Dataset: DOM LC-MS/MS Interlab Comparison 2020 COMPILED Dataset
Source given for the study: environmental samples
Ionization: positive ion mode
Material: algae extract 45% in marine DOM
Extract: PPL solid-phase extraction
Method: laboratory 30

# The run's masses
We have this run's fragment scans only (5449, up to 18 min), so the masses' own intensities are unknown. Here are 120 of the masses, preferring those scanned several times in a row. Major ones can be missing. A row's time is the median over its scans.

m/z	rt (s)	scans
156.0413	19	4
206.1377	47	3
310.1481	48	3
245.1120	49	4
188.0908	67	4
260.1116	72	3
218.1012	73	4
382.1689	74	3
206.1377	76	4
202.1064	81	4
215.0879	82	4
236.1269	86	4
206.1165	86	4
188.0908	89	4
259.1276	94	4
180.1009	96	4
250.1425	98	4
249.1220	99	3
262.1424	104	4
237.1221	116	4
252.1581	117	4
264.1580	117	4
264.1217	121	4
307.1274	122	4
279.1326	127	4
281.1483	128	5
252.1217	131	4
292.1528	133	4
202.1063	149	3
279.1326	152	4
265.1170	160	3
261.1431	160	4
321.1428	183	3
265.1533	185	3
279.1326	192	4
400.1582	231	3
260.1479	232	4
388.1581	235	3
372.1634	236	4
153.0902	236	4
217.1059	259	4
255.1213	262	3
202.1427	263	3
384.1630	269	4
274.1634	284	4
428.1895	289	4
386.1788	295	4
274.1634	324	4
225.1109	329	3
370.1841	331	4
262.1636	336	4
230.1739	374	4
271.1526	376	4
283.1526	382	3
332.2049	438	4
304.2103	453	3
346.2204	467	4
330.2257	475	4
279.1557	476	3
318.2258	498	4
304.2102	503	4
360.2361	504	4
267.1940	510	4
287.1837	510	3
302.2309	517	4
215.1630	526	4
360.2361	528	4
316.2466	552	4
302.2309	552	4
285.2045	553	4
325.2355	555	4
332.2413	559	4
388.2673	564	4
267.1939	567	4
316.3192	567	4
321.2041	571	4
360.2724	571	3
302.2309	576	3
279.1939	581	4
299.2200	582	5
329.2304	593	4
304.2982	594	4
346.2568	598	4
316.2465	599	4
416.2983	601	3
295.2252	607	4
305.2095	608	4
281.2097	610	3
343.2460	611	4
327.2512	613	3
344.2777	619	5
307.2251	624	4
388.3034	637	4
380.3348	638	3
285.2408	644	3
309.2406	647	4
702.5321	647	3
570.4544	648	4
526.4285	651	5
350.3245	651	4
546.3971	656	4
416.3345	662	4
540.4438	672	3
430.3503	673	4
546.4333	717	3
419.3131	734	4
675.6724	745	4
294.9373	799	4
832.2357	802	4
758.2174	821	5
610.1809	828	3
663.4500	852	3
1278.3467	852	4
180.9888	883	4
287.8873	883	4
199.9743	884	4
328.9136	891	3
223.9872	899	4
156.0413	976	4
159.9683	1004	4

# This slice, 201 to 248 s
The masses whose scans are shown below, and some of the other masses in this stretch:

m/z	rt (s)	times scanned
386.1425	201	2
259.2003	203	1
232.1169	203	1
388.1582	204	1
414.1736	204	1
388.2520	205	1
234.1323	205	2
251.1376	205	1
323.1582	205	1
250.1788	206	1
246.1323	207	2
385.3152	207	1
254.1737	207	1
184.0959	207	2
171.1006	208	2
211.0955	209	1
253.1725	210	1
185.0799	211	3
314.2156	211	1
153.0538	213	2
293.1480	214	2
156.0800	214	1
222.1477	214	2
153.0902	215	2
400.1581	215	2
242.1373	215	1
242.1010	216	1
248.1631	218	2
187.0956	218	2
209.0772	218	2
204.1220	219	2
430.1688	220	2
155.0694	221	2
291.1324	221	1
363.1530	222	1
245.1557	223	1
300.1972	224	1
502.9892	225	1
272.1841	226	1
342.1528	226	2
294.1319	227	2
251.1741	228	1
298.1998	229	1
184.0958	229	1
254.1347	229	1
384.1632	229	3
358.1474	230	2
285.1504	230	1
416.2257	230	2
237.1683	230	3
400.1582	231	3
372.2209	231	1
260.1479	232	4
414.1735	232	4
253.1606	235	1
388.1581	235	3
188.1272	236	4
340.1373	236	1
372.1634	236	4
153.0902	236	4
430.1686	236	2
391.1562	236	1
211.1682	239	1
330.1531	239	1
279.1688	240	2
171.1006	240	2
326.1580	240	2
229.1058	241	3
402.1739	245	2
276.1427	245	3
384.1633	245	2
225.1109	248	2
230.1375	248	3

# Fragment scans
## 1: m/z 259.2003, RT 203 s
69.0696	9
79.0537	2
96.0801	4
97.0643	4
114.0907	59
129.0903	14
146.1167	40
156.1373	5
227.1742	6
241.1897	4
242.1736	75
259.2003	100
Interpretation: Ion C13H27N2O3+, likely [M+H]+ of C13H26N2O3; structure open. Confidence 0.98. Likely class: Fatty Acyls.
Structure candidates for C13H26N2O3 [M+H]+, most likely first: methyl 6-(6-aminohexanoylamino)hexanoate, COC(=O)CCCCCNC(=O)CCCCCN (in silico): 0.21; something else: 0.79
Peak formulas, by exact mass: 69.0696: C5H9+ (C8H18N2O3 lost); 96.0801: C6H10N+ (C7H17NO3 lost); 97.0643: C6H9O+ (C7H18N2O2 lost); 114.0907: C6H12NO+ (C7H15NO2 lost); 129.0903: C7H13O2+ (C6H14N2O lost); 146.1167: C7H16NO2+ (C6H11NO lost); 156.1373: C9H18NO+ (C4H9NO2 lost); 227.1742: C12H23N2O2+ (CH4O lost); 241.1897: C13H25N2O2+ (H2O lost); 242.1736: C13H24NO3+ (NH3 lost); 259.2003: C13H27N2O3+ (precursor)

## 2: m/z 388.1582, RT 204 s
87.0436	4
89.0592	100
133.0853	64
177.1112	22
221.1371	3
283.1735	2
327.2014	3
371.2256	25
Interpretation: Ion C17H26NO9+, likely [M+NH4]+ of C17H22O9; structure open. Confidence 0.87.
Peak formulas, by exact mass: 89.0592: C4H9O2+; 133.0853: C6H13O3+; 177.1112: C8H17O4+

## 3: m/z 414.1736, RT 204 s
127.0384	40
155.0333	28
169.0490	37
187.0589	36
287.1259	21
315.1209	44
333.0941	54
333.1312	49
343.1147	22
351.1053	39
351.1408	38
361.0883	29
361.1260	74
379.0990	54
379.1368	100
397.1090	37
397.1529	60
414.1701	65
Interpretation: Precursor loses H2O + NH3 to 379.1368. Fragments with one fitting formula: 169.0490 C8H9O4+, 155.0333 C7H7O4+, 127.0384 C6H7O3+.

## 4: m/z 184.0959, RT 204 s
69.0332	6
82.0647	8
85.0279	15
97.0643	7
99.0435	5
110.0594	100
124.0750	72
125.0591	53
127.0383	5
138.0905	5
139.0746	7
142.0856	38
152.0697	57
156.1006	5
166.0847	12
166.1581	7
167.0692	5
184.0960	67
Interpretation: Ion C9H14NO3+, likely [M+H]+ of C9H13NO3; structure open. Confidence 0.78.
Peak formulas, by exact mass: 69.0332: C4H5O+ (C5H9NO2 lost); 82.0647: C5H8N+ (C4H6O3 lost); 85.0279: C4H5O2+ (C5H9NO lost); 97.0643: C6H9O+ (C3H5NO2 lost); 99.0435: C5H7O2+ (C4H7NO lost); 110.0594: C6H8NO+ (C3H6O2 lost); 124.0750: C7H10NO+ (C2H4O2 lost); 125.0591: C7H9O2+ (C2H5NO lost); 127.0383: C6H7O3+ (C3H7N lost); 138.0905: C8H12NO+ (CH2O2 lost); 139.0746: C8H11O2+ (CH3NO lost); 142.0856: C7H12NO2+ (C2H2O lost); 152.0697: C8H10NO2+ (CH4O lost); 156.1006: C8H14NO2+ (CO lost); 166.0847: C9H12NO2+ (H2O lost); 167.0692: C9H11O3+ (NH3 lost); 184.0960: C9H14NO3+ (precursor)

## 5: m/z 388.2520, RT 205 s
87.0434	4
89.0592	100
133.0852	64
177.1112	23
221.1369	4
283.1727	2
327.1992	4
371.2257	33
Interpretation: C16H34O9, seen as [M+NH4]+; assigned to Octaethylene glycol, OCCOCCOCCOCCOCCOCCOCCOCCO. Confidence 0.92.
Structure candidates for C16H34O9 [M+NH4]+, most likely first: Octaethylene glycol, OCCOCCOCCOCCOCCOCCOCCOCCO: 0.92; something else: 0.08
Peak formulas, by exact mass: 89.0592: C4H9O2+; 133.0852: C6H13O3+; 177.1112: C8H17O4+; 371.2257: C16H35O9+ (NH3 lost)

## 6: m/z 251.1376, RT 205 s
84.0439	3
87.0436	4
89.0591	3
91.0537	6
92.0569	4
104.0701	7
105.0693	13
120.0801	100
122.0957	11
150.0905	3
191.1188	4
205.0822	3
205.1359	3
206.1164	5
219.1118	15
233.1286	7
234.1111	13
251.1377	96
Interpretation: Ion formula C13H19N2O3+; adduct and structure open. Confidence 1.00. Likely class: Carboxylic acids and derivatives.
Peak formulas, by exact mass: 87.0436: C4H7O2+ (C9H12N2O lost); 91.0537: C7H7+ (C6H12N2O3 lost); 104.0701: C4H10NO2+ (C9H9NO lost); 105.0693: C8H9+ (C5H10N2O3 lost); 120.0801: C8H10N+ (C5H9NO3 lost); 122.0957: C8H12N+ (C5H7NO3 lost); 206.1164: C12H16NO2+ (CH3NO lost); 219.1118: C12H15N2O2+ (CH4O lost); 234.1111: C13H16NO3+ (NH3 lost); 251.1377: C13H19N2O3+ (precursor)

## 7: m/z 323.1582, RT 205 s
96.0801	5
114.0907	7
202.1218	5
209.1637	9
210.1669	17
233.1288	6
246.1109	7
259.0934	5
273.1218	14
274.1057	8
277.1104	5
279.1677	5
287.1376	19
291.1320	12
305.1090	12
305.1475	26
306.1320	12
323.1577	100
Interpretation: Ion formula C16H23N2O5+; adduct and structure open. Confidence 0.98.
Peak formulas, by exact mass: 96.0801: C6H10N+; 114.0907: C6H12NO+; 202.1218: C13H16NO+ (C3H7NO4 lost); 209.1637: C12H21N2O+ (C4H2O4 lost); 246.1109: C14H16NO3+ (C2H7NO2 lost); 273.1218: C15H17N2O3+; 274.1057: C15H16NO4+; 287.1376: C16H19N2O3+ (2 H2O lost); 291.1320: C15H19N2O4+ (CH4O lost); 305.1475: C16H21N2O4+ (H2O lost); 306.1320: C16H20NO5+ (NH3 lost); 323.1577: C16H23N2O5+ (precursor)

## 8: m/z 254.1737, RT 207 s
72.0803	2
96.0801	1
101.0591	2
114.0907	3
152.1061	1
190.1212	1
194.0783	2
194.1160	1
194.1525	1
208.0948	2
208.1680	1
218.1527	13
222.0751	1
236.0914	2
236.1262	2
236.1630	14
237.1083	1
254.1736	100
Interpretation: Ion C14H24NO3+, likely [M+H]+ of C14H23NO3; structure open. Confidence 0.83.
Peak formulas, by exact mass: 72.0803: C4H10N+ (C10H14O3 lost); 96.0801: C6H10N+ (C8H14O3 lost); 101.0591: C5H9O2+ (C9H15NO lost); 114.0907: C6H12NO+ (C8H12O2 lost); 152.1061: C9H14NO+ (C5H10O2 lost); 190.1212: C12H16NO+; 194.1160: C11H16NO2+ (C3H8O lost); 194.1525: C12H20NO+ (C2H4O2 lost); 208.1680: C13H22NO+ (CH2O2 lost); 218.1527: C14H20NO+ (2 H2O lost); 236.1630: C14H22NO2+ (H2O lost); 254.1736: C14H24NO3+ (precursor)

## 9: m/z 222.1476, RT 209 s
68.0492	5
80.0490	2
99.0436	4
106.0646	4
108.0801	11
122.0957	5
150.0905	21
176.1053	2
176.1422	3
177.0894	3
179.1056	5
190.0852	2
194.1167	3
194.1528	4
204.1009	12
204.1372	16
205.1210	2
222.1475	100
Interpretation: Ion formula C13H20NO2+; adduct and structure open. Confidence 1.00.
Peak formulas, by exact mass: 68.0492: C4H6N+ (C9H14O2 lost); 80.0490: C5H6N+ (C8H14O2 lost); 99.0436: C5H7O2+ (C8H13N lost); 106.0646: C7H8N+ (C6H12O2 lost); 108.0801: C7H10N+ (C6H10O2 lost); 122.0957: C8H12N+ (C5H8O2 lost); 150.0905: C9H12NO+ (C4H8O lost); 176.1053: C11H14NO+ (C2H6O lost); 176.1422: C12H18N+ (CH2O2 lost); 177.0894: C11H13O2+ (C2H7N lost); 179.1056: C11H15O2+ (C2H5N lost); 194.1167: C11H16NO2+ (C2H4 lost); 194.1528: C12H20NO+ (CO lost); 204.1372: C13H18NO+ (H2O lost); 205.1210: C13H17O2+ (NH3 lost); 222.1475: C13H20NO2+ (precursor)

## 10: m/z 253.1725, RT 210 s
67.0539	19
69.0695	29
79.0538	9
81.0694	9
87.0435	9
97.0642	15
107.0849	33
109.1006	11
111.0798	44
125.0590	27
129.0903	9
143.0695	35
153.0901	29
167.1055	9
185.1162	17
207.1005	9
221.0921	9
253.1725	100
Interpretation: Fragments with one fitting formula: 109.1006 C8H13+, 107.0849 C8H11+, 81.0694 C6H9+, 79.0538 C6H7+, 69.0695 C5H9+, 67.0539 C5H7+.

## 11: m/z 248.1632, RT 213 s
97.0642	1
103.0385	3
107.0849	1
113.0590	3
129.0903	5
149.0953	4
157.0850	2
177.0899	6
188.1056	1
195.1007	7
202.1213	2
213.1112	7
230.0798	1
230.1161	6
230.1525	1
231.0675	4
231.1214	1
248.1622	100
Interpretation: Ion formula probably C15H22NO2+.

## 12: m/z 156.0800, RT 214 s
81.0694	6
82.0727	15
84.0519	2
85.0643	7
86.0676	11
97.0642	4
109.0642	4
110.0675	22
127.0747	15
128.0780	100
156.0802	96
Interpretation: No annotation.

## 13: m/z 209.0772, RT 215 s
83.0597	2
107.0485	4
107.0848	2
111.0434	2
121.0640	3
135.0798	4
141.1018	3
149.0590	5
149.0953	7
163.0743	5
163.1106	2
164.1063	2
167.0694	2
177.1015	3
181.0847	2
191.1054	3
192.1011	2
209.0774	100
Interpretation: Ion formula probably C9H14NaO4+.

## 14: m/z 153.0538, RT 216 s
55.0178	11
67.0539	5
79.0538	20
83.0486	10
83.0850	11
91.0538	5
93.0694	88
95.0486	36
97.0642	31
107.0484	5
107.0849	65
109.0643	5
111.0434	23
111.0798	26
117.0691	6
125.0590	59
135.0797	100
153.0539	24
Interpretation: Ion formula C8H9O3+; adduct and structure open. Confidence 1.00.
Peak formulas, by exact mass: 55.0178: C3H3O+ (C5H6O2 lost); 67.0539: C5H7+ (C3H2O3 lost); 79.0538: C6H7+ (C2H2O3 lost); 83.0486: C5H7O+ (C3H2O2 lost); 91.0538: C7H7+ (CH2O3 lost); 95.0486: C6H7O+ (C2H2O2 lost); 97.0642: C6H9O+ (C2O2 lost); 107.0484: C7H7O+ (CH2O2 lost); 109.0643: C7H9O+ (CO2 lost); 111.0434: C6H7O2+ (C2H2O lost); 125.0590: C7H9O2+ (CO lost); 153.0539: C8H9O3+ (precursor)

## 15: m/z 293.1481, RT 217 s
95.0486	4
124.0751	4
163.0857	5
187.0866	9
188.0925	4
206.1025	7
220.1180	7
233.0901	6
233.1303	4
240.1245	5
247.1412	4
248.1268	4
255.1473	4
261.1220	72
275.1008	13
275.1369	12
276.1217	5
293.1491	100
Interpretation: Ion C15H21N2O4+, likely [M+H]+ of C15H20N2O4; structure open. Confidence 0.73.
Peak formulas, by exact mass: 95.0486: C6H7O+ (C9H14N2O3 lost); 124.0751: C7H10NO+ (C8H11NO3 lost); 163.0857: C9H11N2O+ (C6H10O3 lost); 233.0901: C12H13N2O3+ (C3H8O lost); 248.1268: C14H18NO3+ (CH3NO lost); 261.1220: C14H17N2O3+ (CH4O lost); 275.1369: C15H19N2O3+ (H2O lost); 276.1217: C15H18NO4+ (NH3 lost); 293.1491: C15H21N2O4+ (precursor)

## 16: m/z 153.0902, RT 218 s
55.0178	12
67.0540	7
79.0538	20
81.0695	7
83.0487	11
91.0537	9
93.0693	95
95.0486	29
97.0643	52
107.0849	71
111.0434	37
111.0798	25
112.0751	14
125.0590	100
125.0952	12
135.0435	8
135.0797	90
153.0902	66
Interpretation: Ion formula C9H13O2+; adduct and structure open. This scan alone may not settle the call. Confidence 0.98.
Peak formulas, by exact mass: 55.0178: C3H3O+ (C6H10O lost); 67.0540: C5H7+ (C4H6O2 lost); 79.0538: C6H7+ (C3H6O2 lost); 81.0695: C6H9+ (C3H4O2 lost); 83.0487: C5H7O+ (C4H6O lost); 91.0537: C7H7+ (C2H6O2 lost); 93.0693: C7H9+ (C2H4O2 lost); 95.0486: C6H7O+ (C3H6O lost); 97.0643: C6H9O+ (C3H4O lost); 107.0849: C8H11+ (CH2O2 lost); 111.0434: C6H7O2+ (C3H6 lost); 111.0798: C7H11O+ (C2H2O lost); 125.0590: C7H9O2+ (C2H4 lost); 125.0952: C8H13O+ (CO lost); 135.0797: C9H11O+ (H2O lost); 153.0902: C9H13O2+ (precursor)

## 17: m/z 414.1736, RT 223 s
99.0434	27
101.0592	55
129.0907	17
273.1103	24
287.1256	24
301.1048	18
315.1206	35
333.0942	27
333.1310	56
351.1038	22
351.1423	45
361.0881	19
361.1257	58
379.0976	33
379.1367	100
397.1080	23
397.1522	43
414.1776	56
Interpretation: Precursor loses H2O + NH3 to 379.1367. Candidate ion formulas, none certain: C19H28NO9+ 0.60. Top candidate: [M+NH4]+ of C19H24O9. Under C19H28NO9+: fragments: 379.1367 C19H23O8+, 361.1257 C19H21O7+, 351.1423 C18H23O7+, 333.1310 C18H21O6+, 333.0942 C17H17O7+, 315.1206 C18H19O5+, 301.1048 C17H17O5+, 287.1256 C17H19O4+, 273.1103 C16H17O4+, 129.0907 C7H13O2+, 101.0592 C5H9O2+, 99.0434 C5H7O2+.

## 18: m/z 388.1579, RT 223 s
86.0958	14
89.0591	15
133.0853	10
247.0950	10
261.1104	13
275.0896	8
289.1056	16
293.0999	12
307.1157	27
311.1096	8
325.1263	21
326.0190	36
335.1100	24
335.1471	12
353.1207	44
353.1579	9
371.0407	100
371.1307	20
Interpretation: Ion C17H26NO9+, likely [M+NH4]+ of C17H22O9; structure open. Confidence 0.91.
Peak formulas, by exact mass: 89.0591: C4H9O2+; 133.0853: C6H13O3+; 247.0950: C14H15O4+; 261.1104: C15H17O4+; 275.0896: C15H15O5+; 289.1056: C16H17O5+; 293.0999: C15H17O6+; 307.1157: C16H19O6+; 325.1263: C16H21O7+ (CH5NO2 lost); 335.1100: C17H19O7+ (2 H2O + NH3 lost); 353.1207: C17H21O8+ (H2O + NH3 lost); 371.1307: C17H23O9+ (NH3 lost)

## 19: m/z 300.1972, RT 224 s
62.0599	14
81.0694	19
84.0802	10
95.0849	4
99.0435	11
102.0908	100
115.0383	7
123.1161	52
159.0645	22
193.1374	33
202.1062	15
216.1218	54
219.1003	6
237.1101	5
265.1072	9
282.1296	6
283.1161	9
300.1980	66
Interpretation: Fragments with one fitting formula: 123.1161 C9H15+, 102.0908 C5H12NO+, 99.0435 C5H7O2+, 84.0802 C5H10N+, 81.0694 C6H9+, 62.0599 C2H8NO+.

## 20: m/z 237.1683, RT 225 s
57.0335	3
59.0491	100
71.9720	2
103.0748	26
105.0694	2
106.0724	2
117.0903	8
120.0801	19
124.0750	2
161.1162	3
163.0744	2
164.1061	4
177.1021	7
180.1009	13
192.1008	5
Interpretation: Candidate ion formulas, none certain: C11H25O5+ 0.64. Top candidate: [M+H]+ of C11H24O5. Under C11H25O5+: assigned ions: 117.0903 C6H13O2+, 103.0748 C5H11O2+, 59.0491 C3H7O+.

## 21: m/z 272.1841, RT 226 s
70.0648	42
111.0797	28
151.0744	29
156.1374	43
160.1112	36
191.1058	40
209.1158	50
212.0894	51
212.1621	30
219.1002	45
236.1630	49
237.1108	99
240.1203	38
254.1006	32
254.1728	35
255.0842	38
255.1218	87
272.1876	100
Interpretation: Ion formula probably C14H26NO4+. Confidence 0.56.
Peak formulas, by exact mass: 70.0648: C4H8N+; 111.0797: C7H11O+ (C7H15NO3 lost); 156.1374: C9H18NO+ (C5H8O3 lost); 160.1112: C11H14N+; 191.1058: C12H15O2+; 209.1158: C12H17O3+; 236.1630: C14H22NO2+ (2 H2O lost); 254.1728: C14H24NO3+ (H2O lost)

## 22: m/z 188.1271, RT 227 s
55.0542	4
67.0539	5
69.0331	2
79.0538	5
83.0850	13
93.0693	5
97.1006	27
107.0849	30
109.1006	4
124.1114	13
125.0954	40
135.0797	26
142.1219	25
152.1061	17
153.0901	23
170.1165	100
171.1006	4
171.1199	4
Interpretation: [M+H]+ of C9H17NO3; best candidate, uncertain: 9-amino-9-oxononanoic acid, NC(=O)CCCCCCCC(=O)O. Confidence 0.53.
Structure candidates for C9H17NO3 [M+H]+, most likely first: 9-amino-9-oxononanoic acid, NC(=O)CCCCCCCC(=O)O: 0.53; 8-amino-7-oxononanoic acid, CC(N)C(=O)CCCCCC(=O)O: 0.07; 8-amino-2-methyl-8-oxooctanoic acid, CC(CCCCCC(N)=O)C(=O)O: 0.05; something else: 0.35
Peak formulas, by exact mass: 67.0539: C5H7+ (C4H11NO3 lost); 79.0538: C6H7+; 83.0850: C6H11+ (C3H7NO3 lost); 93.0693: C7H9+; 97.1006: C7H13+ (C2H5NO3 lost); 107.0849: C8H11+; 124.1114: C8H14N+ (CH2O2 + H2O lost); 125.0954: C8H13O+ (CH5NO2 lost); 135.0797: C9H11O+ (2 H2O + NH3 lost); 142.1219: C8H16NO+ (CH2O2 lost); 152.1061: C9H14NO+ (2 H2O lost); 153.0901: C9H13O2+ (H2O + NH3 lost); 170.1165: C9H16NO2+ (H2O lost)

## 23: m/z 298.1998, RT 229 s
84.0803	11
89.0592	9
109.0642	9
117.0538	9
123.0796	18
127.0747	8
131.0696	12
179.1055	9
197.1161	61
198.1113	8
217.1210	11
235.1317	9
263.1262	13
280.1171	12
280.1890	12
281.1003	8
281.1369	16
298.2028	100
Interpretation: Precursor loses H2O to 280.1890. Candidate ion formulas, none certain: C16H28NO4+ 0.89. Top candidate: [M+H]+ of C16H27NO4. Under C16H28NO4+: peaks explained: 280.1890 C16H26NO3+, 235.1317 C14H19O3+, 217.1210 C14H17O2+, 198.1113 C10H16NO3+, 197.1161 C11H17O3+, 179.1055 C11H15O2+, 131.0696 C6H11O3+, 127.0747 C7H11O2+, 123.0796 C8H11O+, 117.0538 C5H9O3+, 109.0642 C7H9O+, 84.0803 C5H10N+.

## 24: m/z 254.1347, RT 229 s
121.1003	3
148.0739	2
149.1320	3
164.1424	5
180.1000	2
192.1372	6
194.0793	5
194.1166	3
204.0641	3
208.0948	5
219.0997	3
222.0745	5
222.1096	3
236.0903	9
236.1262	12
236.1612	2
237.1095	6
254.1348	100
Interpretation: Ion formula probably C11H21NNaO4+. Another ion of the same compound would help confirm this.

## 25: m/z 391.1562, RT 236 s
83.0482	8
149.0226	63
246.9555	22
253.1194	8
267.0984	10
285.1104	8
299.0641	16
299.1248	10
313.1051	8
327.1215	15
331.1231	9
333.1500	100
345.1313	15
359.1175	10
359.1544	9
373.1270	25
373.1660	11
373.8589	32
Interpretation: Fragments with one fitting formula: 83.0482 C5H7O+.

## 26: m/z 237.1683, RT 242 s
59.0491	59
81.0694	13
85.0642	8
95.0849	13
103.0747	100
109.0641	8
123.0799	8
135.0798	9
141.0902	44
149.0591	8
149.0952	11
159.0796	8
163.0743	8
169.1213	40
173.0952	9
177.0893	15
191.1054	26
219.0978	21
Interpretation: Ion C11H25O5+, likely [M+H]+ of C11H24O5; structure open. Confidence 0.97.
Peak formulas, by exact mass: 59.0491: C3H7O+ (C8H18O4 lost); 81.0694: C6H9+; 85.0642: C5H9O+; 95.0849: C7H11+; 103.0747: C5H11O2+ (C6H14O3 lost); 109.0641: C7H9O+; 123.0799: C8H11O+; 135.0798: C9H11O+; 141.0902: C8H13O2+; 149.0952: C10H13O+; 169.1213: C10H17O2+

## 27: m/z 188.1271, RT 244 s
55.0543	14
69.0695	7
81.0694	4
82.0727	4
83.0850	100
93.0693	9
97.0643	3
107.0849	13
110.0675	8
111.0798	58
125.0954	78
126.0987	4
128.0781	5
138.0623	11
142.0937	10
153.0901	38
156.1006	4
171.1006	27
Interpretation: Ion C9H18NO3+, likely [M+NH4]+ of C9H14O3; structure open. Confidence 0.89.
Peak formulas, by exact mass: 55.0543: C4H7+ (C5H11NO3 lost); 69.0695: C5H9+ (C4H9NO3 lost); 83.0850: C6H11+ (C3H7NO3 lost); 93.0693: C7H9+; 107.0849: C8H11+; 111.0798: C7H11O+ (C2H7NO2 lost); 125.0954: C8H13O+ (CH5NO2 lost); 153.0901: C9H13O2+ (H2O + NH3 lost); 171.1006: C9H15O3+ (NH3 lost)

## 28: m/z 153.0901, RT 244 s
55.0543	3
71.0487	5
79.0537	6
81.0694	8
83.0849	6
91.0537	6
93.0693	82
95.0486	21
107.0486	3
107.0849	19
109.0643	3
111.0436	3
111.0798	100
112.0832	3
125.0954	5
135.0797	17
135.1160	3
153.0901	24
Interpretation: Ion formula C9H13O2+; adduct and structure open. Confidence 1.00.
Peak formulas, by exact mass: 71.0487: C4H7O+ (C5H6O lost); 79.0537: C6H7+ (C3H6O2 lost); 81.0694: C6H9+ (C3H4O2 lost); 83.0849: C6H11+ (C3H2O2 lost); 91.0537: C7H7+ (C2H6O2 lost); 93.0693: C7H9+ (C2H4O2 lost); 95.0486: C6H7O+ (C3H6O lost); 107.0849: C8H11+ (CH2O2 lost); 111.0798: C7H11O+ (C2H2O lost); 125.0954: C8H13O+ (CO lost); 135.0797: C9H11O+ (H2O lost); 153.0901: C9H13O2+ (precursor)

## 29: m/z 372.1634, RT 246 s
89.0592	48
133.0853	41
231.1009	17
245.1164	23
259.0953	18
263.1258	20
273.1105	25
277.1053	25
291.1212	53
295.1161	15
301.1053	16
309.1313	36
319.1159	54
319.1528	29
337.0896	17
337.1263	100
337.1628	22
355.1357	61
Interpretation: Ion formula C17H26NO8+; adduct and structure open. Confidence 1.00.
Peak formulas, by exact mass: 89.0592: C4H9O2+; 133.0853: C6H13O3+; 231.1009: C14H15O3+; 245.1164: C15H17O3+; 259.0953: C15H15O4+; 263.1258: C15H19O4+ (C2H7NO4 lost); 273.1105: C16H17O4+; 277.1053: C15H17O5+; 291.1212: C16H19O5+; 295.1161: C15H19O6+ (C2H7NO2 lost); 301.1053: C17H17O5+; 309.1313: C16H21O6+ (CH5NO2 lost); 319.1159: C17H19O6+ (2 H2O + NH3 lost); 337.1263: C17H21O7+ (H2O + NH3 lost); 355.1357: C17H23O8+ (NH3 lost)

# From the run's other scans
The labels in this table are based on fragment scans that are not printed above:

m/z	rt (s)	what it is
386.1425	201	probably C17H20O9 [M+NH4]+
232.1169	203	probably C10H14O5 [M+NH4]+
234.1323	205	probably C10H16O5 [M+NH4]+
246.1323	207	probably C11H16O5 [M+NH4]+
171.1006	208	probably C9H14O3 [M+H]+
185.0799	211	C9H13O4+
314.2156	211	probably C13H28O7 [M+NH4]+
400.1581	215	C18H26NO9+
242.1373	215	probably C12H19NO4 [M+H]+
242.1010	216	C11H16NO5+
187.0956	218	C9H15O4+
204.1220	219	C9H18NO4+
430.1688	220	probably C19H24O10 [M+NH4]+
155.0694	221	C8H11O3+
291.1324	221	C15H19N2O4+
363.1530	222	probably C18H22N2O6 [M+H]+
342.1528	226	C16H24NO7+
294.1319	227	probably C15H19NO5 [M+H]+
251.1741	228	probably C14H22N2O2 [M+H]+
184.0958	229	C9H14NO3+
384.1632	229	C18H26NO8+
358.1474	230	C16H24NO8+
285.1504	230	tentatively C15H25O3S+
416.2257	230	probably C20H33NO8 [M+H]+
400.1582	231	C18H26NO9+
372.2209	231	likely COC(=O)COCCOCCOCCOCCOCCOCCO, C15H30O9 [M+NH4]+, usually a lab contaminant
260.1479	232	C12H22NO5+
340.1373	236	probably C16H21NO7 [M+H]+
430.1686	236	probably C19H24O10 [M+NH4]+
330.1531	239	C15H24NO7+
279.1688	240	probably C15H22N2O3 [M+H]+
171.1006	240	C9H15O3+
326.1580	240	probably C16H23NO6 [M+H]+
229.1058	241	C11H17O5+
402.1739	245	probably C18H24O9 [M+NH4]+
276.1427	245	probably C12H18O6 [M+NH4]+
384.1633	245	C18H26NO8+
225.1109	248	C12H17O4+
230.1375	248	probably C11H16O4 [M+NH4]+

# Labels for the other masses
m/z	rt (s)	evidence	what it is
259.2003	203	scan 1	probably C13H26N2O3 [M+H]+
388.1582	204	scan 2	probably C17H22O9 [M+NH4]+
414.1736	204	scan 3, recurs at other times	unknown (perhaps background, or a peak's tail)
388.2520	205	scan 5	Octaethylene glycol, C16H34O9 [M+NH4]+, usually a lab contaminant
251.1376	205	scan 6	C13H19N2O3+
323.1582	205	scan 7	C16H23N2O5+
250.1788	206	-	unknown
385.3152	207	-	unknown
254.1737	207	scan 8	probably C14H23NO3 [M+H]+
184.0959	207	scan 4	probably C9H13NO3 [M+H]+
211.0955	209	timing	probably [M+H-H2O]+ of the molecule that gives 246.1323 (C11H16O5)
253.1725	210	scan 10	unknown
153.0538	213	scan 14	C8H9O3+
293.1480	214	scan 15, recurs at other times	probably C15H20N2O4 [M+H]+ (perhaps background, or a peak's tail)
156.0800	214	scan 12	unknown
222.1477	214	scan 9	C13H20NO2+
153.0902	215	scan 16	probably C9H13O2+
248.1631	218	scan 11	tentatively C15H22NO2+
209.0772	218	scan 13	tentatively C9H14NaO4+
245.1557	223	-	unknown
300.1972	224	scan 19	unknown
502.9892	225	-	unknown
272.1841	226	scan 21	tentatively C14H26NO4+
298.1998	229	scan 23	unknown
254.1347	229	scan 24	tentatively C11H21NNaO4+
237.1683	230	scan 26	probably C11H24O5 [M+H]+
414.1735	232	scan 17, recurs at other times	unknown (perhaps background, or a peak's tail)
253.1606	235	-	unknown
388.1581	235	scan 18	probably C17H22O9 [M+NH4]+
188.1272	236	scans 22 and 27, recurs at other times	tentatively 9-amino-9-oxononanoic acid, C9H17NO3 [M+H]+ (perhaps background, or a peak's tail)
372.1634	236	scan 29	C17H26NO8+
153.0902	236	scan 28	C9H13O2+
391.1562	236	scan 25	unknown
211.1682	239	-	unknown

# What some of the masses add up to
- At 207 s, 2 masses probably come from one molecule, C11H16O5: 246.1323 [M+NH4]+ and 211.0955 [M+H-H2O]+.